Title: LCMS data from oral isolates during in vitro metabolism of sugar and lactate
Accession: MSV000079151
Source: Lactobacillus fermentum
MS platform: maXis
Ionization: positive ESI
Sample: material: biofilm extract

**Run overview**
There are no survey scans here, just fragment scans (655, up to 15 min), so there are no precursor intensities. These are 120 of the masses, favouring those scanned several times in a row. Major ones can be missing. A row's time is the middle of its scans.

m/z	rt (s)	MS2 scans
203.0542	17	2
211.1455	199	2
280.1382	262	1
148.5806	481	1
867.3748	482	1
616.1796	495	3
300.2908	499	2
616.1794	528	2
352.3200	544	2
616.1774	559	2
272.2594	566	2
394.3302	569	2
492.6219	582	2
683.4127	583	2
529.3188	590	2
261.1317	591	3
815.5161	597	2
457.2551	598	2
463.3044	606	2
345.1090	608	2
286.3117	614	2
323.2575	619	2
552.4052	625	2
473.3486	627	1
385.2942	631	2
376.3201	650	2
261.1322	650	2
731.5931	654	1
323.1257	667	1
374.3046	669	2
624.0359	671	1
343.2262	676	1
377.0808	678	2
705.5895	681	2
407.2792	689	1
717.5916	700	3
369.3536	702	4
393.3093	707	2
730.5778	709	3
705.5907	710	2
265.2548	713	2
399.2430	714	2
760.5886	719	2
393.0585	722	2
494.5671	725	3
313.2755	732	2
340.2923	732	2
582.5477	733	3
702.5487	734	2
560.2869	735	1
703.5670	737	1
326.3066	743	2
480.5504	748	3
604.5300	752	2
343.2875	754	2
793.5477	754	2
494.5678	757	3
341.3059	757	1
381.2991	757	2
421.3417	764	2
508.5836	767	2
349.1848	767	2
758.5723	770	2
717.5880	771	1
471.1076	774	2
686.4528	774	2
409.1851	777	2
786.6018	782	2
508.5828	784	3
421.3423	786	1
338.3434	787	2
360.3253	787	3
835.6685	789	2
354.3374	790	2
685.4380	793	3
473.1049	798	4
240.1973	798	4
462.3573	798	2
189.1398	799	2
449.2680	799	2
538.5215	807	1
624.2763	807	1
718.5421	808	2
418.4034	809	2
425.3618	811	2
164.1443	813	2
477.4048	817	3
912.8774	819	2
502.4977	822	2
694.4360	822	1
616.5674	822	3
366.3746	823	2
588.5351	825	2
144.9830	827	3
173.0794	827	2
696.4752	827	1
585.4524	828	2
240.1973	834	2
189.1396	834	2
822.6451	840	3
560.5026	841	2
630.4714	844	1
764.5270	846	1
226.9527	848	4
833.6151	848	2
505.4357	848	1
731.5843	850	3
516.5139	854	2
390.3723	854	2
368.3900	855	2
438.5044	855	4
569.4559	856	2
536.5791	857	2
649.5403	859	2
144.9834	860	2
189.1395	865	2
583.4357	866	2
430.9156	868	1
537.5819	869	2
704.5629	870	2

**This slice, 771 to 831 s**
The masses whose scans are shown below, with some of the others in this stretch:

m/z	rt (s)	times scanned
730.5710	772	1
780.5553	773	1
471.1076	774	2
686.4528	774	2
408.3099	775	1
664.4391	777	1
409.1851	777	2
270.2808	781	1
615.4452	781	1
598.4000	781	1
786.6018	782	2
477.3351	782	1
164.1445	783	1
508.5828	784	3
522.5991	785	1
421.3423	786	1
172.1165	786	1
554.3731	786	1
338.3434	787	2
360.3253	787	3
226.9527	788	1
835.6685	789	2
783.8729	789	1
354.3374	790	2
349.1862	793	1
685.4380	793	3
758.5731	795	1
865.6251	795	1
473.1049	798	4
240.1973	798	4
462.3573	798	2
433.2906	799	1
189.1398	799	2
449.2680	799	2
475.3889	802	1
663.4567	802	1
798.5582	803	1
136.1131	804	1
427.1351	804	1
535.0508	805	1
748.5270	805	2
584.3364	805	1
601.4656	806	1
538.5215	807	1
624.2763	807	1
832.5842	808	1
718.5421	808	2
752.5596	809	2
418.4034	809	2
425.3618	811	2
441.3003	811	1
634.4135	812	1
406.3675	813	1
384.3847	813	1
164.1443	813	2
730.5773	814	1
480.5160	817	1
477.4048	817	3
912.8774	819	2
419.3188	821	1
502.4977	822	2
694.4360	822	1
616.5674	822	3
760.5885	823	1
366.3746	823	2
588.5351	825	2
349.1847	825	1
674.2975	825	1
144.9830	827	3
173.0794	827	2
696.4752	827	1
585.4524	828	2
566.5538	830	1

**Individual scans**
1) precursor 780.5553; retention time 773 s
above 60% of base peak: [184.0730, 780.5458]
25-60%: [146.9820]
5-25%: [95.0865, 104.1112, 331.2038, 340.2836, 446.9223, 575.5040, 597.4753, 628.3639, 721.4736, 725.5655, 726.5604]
The ion is C42H80NNaO8P+. Class: Glycerophospholipids. Another ion of the same compound would help confirm this.
Peaks:
95.0865 = C7H11+
721.4736 = C39H71NaO8P+ loss of C3H9N
780.5458 = precursor

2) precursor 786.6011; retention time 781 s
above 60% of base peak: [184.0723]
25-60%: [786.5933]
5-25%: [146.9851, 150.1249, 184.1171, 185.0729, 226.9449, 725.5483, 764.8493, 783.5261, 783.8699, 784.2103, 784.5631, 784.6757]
The ion is C44H85NO8P+. Class: Glycerophospholipids.
Peaks:
146.9851 = C4H4O4P+
184.0723 = C5H15NO4P+
725.5483 = C42H78O7P+ loss of C2H7NO
786.5933 = precursor

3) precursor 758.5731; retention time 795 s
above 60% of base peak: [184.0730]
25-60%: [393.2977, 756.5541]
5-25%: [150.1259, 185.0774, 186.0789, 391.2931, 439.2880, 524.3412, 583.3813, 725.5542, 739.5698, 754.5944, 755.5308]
PC 34:2, C42H80NO8P, [M+H]+; phosphatidylcholine by its class-specific fragments.
Peaks:
150.1259 = C10H16N+
184.0730 = C5H15NO4P+
391.2931 = C21H44O4P+
393.2977 = C24H41O4+

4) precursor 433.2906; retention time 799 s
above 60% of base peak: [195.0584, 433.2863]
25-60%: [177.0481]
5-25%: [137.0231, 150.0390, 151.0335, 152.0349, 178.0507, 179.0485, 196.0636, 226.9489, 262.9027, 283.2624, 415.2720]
Likely formula C25H40N2O2S ([M+H]+, ion C25H41N2O2S+). Class: Benzothiazoles.
Possible structures for C25H40N2O2S [M+H]+ (probability):
CCCCCCCCCCCCCCCC(=O)OCCNc1nc2ccccc2s1 (in silico), p=12%
other, p=88%
Peaks:
151.0335 = C7H7N2S+
177.0481 = C9H9N2S+
179.0485 = C13H7O+
195.0584 = C9H11N2OS+
283.2624 = C18H35O2+ loss of C7H6N2S
415.2720 = C25H39N2OS+ loss of H2O
433.2863 = precursor

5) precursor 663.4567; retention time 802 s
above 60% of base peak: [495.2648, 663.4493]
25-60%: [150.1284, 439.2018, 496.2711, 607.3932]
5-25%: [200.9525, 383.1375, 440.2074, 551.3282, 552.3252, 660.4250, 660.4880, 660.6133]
Likely formula C42H63O4P ([M+H]+, ion C42H64O4P+).

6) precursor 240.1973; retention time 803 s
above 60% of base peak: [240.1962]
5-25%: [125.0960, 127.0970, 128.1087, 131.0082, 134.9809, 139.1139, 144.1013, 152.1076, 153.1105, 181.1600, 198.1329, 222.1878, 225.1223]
Tentative composition C14H26NO2+.

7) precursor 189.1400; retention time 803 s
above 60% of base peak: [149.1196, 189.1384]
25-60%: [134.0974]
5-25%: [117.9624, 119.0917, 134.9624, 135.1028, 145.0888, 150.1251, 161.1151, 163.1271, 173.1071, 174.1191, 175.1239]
Likely formula C12H16N2 ([M+H]+, ion C12H17N2+). A better scan would help confirm this.
Possible structures for C12H16N2 [M+H]+ (probability):
2-(N,2,4,6-tetramethylanilino)acetonitrile, Cc1cc(C)c(N(C)CC#N)c(C)c1, p=27%
other, p=73%
Peaks:
134.0974 = C9H12N+ loss of C3H5N
173.1071 = C11H13N2+ loss of CH4
175.1239 = C11H15N2+ loss of CH2
189.1384 = precursor

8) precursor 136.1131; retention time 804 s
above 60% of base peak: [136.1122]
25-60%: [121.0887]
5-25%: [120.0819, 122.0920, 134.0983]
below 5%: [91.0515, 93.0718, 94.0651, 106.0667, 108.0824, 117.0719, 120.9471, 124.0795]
The ion is C9H14N+. A better scan would help confirm this.
Peaks:
94.0651 = C6H8N+ loss of C3H6
106.0667 = C7H8N+ loss of C2H6
108.0824 = C7H10N+ loss of C2H4
120.0819 = C8H10N+ loss of CH4
136.1122 = precursor

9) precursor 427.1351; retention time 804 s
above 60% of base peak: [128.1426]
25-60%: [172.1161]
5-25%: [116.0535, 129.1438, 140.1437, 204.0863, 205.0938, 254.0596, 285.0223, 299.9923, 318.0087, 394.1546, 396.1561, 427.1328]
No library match. Formula: undetermined. By mass alone: 140.1437 C9H18N+, 128.1426 C8H18N+.

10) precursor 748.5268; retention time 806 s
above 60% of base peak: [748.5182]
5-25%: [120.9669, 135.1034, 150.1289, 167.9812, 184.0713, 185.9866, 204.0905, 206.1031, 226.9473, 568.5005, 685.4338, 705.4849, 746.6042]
Level 4: C43H75NO7P+.
Peaks:
120.9669 = C2H2O4P+
150.1289 = C10H16N+
184.0713 = C5H15NO4P+
705.4849 = C41H70O7P+ loss of C2H5N
748.5182 = precursor

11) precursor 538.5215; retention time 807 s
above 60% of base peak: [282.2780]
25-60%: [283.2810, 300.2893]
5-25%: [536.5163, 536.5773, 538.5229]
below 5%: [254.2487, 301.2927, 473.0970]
Likely formula C34H67NO3 ([M+H]+, ion C34H68NO3+). Class: Fatty Acyls. A better scan would help confirm this.
Possible structures for C34H67NO3 [M+H]+ (probability):
2-(hexadecanoylamino)ethyl hexadecanoate, CCCCCCCCCCCCCCCC(=O)NCCOC(=O)CCCCCCCCCCCCCCC, p=14%
other, p=86%
Peaks:
254.2487 = C16H32NO+
282.2780 = C18H36NO+
300.2893 = C18H38NO2+
538.5229 = precursor

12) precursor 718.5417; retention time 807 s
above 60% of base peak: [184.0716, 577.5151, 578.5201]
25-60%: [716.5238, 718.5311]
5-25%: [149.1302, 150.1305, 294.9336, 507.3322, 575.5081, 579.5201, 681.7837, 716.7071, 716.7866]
The ion is C39H77NO8P+.
Peaks:
184.0716 = C5H15NO4P+
575.5081 = C37H67O4+
577.5151 = C37H69O4+ loss of C2H8NO4P
578.5201 = C33H73NO4P+ loss of C6H4O4
718.5311 = precursor

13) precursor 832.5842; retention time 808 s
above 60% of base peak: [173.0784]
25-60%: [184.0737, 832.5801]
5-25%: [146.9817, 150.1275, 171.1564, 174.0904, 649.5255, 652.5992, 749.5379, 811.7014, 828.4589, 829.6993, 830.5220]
Likely the lipid PC 38:4 (C46H84NO8P, [M+Na]+). Another ion of the same compound would help confirm this.
Peaks:
146.9817 = C2H5NaO4P+
150.1275 = C10H16N+
832.5801 = precursor

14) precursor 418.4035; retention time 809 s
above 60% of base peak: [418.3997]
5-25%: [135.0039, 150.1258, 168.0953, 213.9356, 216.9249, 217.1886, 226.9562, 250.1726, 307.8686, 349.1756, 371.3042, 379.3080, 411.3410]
Tentative composition C26H53NNaO+. Another ion of the same compound would help confirm this.

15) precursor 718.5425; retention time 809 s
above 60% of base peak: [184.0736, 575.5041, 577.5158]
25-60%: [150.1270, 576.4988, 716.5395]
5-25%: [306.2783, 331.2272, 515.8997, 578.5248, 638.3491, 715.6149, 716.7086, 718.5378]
Tentative composition C39H77NO8P+.
Peaks:
150.1270 = C10H16N+
306.2783 = C20H36NO+
331.2272 = C21H31O3+
575.5041 = C37H67O4+
576.4988 = C36H66NO4+
577.5158 = C37H69O4+ loss of C2H8NO4P
578.5248 = C33H73NO4P+ loss of C6H4O4
718.5378 = precursor

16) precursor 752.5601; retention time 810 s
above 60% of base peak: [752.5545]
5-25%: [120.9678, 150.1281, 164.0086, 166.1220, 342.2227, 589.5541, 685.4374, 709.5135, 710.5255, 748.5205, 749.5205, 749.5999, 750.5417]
The ion is C41H80NNaO7P+. Class: Glycerophospholipids. Another ion of the same compound would help confirm this.
Peaks:
120.9678 = C2H2O4P+
150.1281 = C10H16N+
166.1220 = C10H16NO+
709.5135 = C39H75NaO7P+ loss of C2H5N
752.5545 = precursor

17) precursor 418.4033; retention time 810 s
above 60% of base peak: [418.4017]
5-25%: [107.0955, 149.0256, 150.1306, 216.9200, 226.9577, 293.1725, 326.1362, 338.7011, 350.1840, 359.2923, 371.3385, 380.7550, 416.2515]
Tentative composition C26H53NNaO+. Another ion of the same compound would help confirm this.

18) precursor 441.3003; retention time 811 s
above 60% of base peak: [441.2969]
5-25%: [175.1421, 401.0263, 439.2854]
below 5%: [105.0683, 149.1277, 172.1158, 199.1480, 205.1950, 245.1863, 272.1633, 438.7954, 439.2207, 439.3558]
Tentative composition C26H42NaO4+. Another ion of the same compound would help confirm this.

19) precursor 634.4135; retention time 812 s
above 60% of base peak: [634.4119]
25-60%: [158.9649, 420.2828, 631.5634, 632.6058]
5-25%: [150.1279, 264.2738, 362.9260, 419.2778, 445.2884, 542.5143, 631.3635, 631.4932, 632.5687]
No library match. Formula: undetermined. By mass alone: 150.1279 C10H16N+.

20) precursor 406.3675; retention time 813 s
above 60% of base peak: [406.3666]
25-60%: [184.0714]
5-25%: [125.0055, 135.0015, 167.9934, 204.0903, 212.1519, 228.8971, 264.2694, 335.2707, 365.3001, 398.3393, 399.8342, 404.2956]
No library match. Formula: undetermined.

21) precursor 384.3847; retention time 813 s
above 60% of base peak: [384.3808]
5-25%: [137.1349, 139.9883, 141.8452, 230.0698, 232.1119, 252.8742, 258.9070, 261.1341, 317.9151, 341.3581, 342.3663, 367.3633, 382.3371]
Tentative composition C24H50NO2+. A better scan would help confirm this.

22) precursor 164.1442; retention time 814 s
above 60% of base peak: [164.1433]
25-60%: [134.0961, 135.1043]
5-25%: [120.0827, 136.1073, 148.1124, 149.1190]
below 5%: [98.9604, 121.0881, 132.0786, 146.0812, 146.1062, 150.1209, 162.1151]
Likely formula C11H17N ([M+H]+, ion C11H18N+). A better scan would help confirm this.
Peaks:
134.0961 = C9H12N+ loss of C2H6
148.1124 = C10H14N+ loss of CH4
164.1433 = precursor

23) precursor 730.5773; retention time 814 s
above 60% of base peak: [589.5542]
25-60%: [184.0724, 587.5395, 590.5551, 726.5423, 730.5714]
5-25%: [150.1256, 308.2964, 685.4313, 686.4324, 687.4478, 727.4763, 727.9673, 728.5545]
The ion is C41H81NO7P+. Class: Glycerophospholipids.
Peaks:
150.1256 = C10H16N+
184.0724 = C5H15NO4P+
308.2964 = C20H38NO+
587.5395 = C39H71O3+
589.5542 = C39H73O3+ loss of C2H8NO4P
730.5714 = precursor

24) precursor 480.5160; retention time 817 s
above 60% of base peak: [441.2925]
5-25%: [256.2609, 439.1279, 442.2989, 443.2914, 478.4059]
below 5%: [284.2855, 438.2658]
Tentative composition C32H66NO+. A better scan would help confirm this. Much of the strong signal is not assigned to this ion.

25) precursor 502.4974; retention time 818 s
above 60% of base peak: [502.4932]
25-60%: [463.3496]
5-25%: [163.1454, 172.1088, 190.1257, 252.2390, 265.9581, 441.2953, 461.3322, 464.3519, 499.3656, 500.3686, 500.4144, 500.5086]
Tentative composition C32H65NNaO+. Another ion of the same compound would help confirm this. Much of the strong signal is not assigned to this ion.

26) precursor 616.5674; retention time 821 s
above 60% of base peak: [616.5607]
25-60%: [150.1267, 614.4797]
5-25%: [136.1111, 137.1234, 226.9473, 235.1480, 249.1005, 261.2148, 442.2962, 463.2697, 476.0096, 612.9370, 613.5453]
Tentative composition C38H75NNaO3+. Another ion of the same compound would help confirm this.

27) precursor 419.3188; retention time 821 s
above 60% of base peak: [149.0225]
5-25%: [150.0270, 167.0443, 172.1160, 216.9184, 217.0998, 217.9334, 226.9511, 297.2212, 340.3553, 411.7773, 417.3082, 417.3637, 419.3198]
Tentative composition C26H43O4+. Much of the strong signal is not assigned to this ion.

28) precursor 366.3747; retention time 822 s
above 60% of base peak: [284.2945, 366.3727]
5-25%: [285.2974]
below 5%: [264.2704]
[M+H]+ of C24H47NO; probably N-cyclohexyloctadecanamide, CCCCCCCCCCCCCCCCCC(=O)NC1CCCCC1 or a near isomer.
Peaks:
264.2704 = C18H34N+ loss of C6H14O
284.2945 = C18H38NO+ loss of C6H10
366.3727 = precursor

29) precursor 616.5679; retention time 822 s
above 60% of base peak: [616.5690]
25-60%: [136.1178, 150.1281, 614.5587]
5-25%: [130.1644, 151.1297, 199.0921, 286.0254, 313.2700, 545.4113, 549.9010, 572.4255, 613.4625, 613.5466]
Tentative composition C38H75NNaO3+. Another ion of the same compound would help confirm this.

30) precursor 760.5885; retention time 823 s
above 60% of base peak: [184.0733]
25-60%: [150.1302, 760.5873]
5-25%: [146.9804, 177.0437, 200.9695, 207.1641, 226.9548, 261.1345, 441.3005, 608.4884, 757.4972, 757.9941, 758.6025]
Likely formula C42H82NO8P ([M+H]+, ion C42H83NO8P+).

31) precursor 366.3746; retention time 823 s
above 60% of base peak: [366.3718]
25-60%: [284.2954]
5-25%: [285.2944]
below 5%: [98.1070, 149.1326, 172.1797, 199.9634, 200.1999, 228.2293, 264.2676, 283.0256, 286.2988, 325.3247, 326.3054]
Tentative composition C24H48NO+.
Peaks:
149.1326 = C11H17+
200.1999 = C12H26NO+ loss of C12H22
228.2293 = C14H30NO+ loss of C10H18
264.2676 = C18H34N+ loss of C6H14O
284.2954 = C18H38NO+ loss of C6H10
366.3718 = precursor

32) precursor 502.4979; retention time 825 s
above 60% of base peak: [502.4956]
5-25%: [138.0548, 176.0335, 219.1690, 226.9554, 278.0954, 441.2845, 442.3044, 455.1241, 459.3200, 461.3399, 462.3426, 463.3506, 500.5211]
Tentative composition C32H65NNaO+. Another ion of the same compound would help confirm this.

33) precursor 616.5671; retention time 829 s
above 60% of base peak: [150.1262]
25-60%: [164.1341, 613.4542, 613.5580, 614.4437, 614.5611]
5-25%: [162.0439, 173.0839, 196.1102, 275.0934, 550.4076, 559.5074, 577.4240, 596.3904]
Tentative composition C38H75NNaO3+. Another ion of the same compound would help confirm this.

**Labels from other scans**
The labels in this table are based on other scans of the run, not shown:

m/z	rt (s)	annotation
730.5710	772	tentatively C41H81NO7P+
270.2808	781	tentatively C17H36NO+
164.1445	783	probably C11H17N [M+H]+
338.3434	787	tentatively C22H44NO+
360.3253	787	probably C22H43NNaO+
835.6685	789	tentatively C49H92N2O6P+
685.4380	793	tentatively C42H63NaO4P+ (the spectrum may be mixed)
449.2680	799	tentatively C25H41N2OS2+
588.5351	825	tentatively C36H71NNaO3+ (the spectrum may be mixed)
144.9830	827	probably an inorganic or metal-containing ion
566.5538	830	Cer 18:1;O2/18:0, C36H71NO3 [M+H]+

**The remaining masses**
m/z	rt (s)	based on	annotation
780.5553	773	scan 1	probably C42H80NNaO8P+
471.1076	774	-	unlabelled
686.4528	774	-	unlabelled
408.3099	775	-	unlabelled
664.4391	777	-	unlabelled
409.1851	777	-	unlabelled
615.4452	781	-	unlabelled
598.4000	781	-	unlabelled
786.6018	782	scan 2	C44H85NO8P+
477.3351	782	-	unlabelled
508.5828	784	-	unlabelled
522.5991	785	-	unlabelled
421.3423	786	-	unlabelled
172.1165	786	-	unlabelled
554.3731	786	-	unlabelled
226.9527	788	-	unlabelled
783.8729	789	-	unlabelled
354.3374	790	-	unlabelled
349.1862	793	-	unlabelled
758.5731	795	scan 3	PC 34:2, C42H80NO8P [M+H]+
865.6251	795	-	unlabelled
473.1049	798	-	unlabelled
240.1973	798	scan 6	tentatively C14H26NO2+
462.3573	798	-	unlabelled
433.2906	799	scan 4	probably C25H40N2O2S [M+H]+
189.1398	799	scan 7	probably C12H16N2 [M+H]+
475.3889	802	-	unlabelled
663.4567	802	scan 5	probably C42H63O4P [M+H]+
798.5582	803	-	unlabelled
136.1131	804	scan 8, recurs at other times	probably C9H14N+ (perhaps background, or a peak's tail)
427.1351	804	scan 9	unlabelled
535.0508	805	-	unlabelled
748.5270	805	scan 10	C43H75NO7P+
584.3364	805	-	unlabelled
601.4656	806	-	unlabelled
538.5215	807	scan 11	probably C34H67NO3 [M+H]+
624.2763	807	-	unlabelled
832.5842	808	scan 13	likely PC 38:4, C46H84NO8P [M+Na]+
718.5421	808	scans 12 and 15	C39H77NO8P+
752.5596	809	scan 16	probably C41H80NNaO7P+
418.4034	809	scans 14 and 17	tentatively C26H53NNaO+
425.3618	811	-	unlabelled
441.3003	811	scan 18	tentatively C26H42NaO4+
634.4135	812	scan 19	unlabelled
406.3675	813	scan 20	unlabelled
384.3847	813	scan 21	tentatively C24H50NO2+
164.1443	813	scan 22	probably C11H17N [M+H]+
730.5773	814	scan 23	C41H81NO7P+
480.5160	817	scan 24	tentatively C32H66NO+ (the spectrum may be mixed)
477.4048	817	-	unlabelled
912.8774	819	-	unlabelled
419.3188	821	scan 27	tentatively C26H43O4+ (the spectrum may be mixed)
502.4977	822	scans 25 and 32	tentatively C32H65NNaO+ (the spectrum may be mixed)
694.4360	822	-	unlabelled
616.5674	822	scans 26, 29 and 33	tentatively C38H75NNaO3+
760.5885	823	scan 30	probably C42H82NO8P [M+H]+
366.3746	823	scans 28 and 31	likely N-cyclohexyloctadecanamide or an isomer, C24H47NO [M+H]+, usually a lab contaminant
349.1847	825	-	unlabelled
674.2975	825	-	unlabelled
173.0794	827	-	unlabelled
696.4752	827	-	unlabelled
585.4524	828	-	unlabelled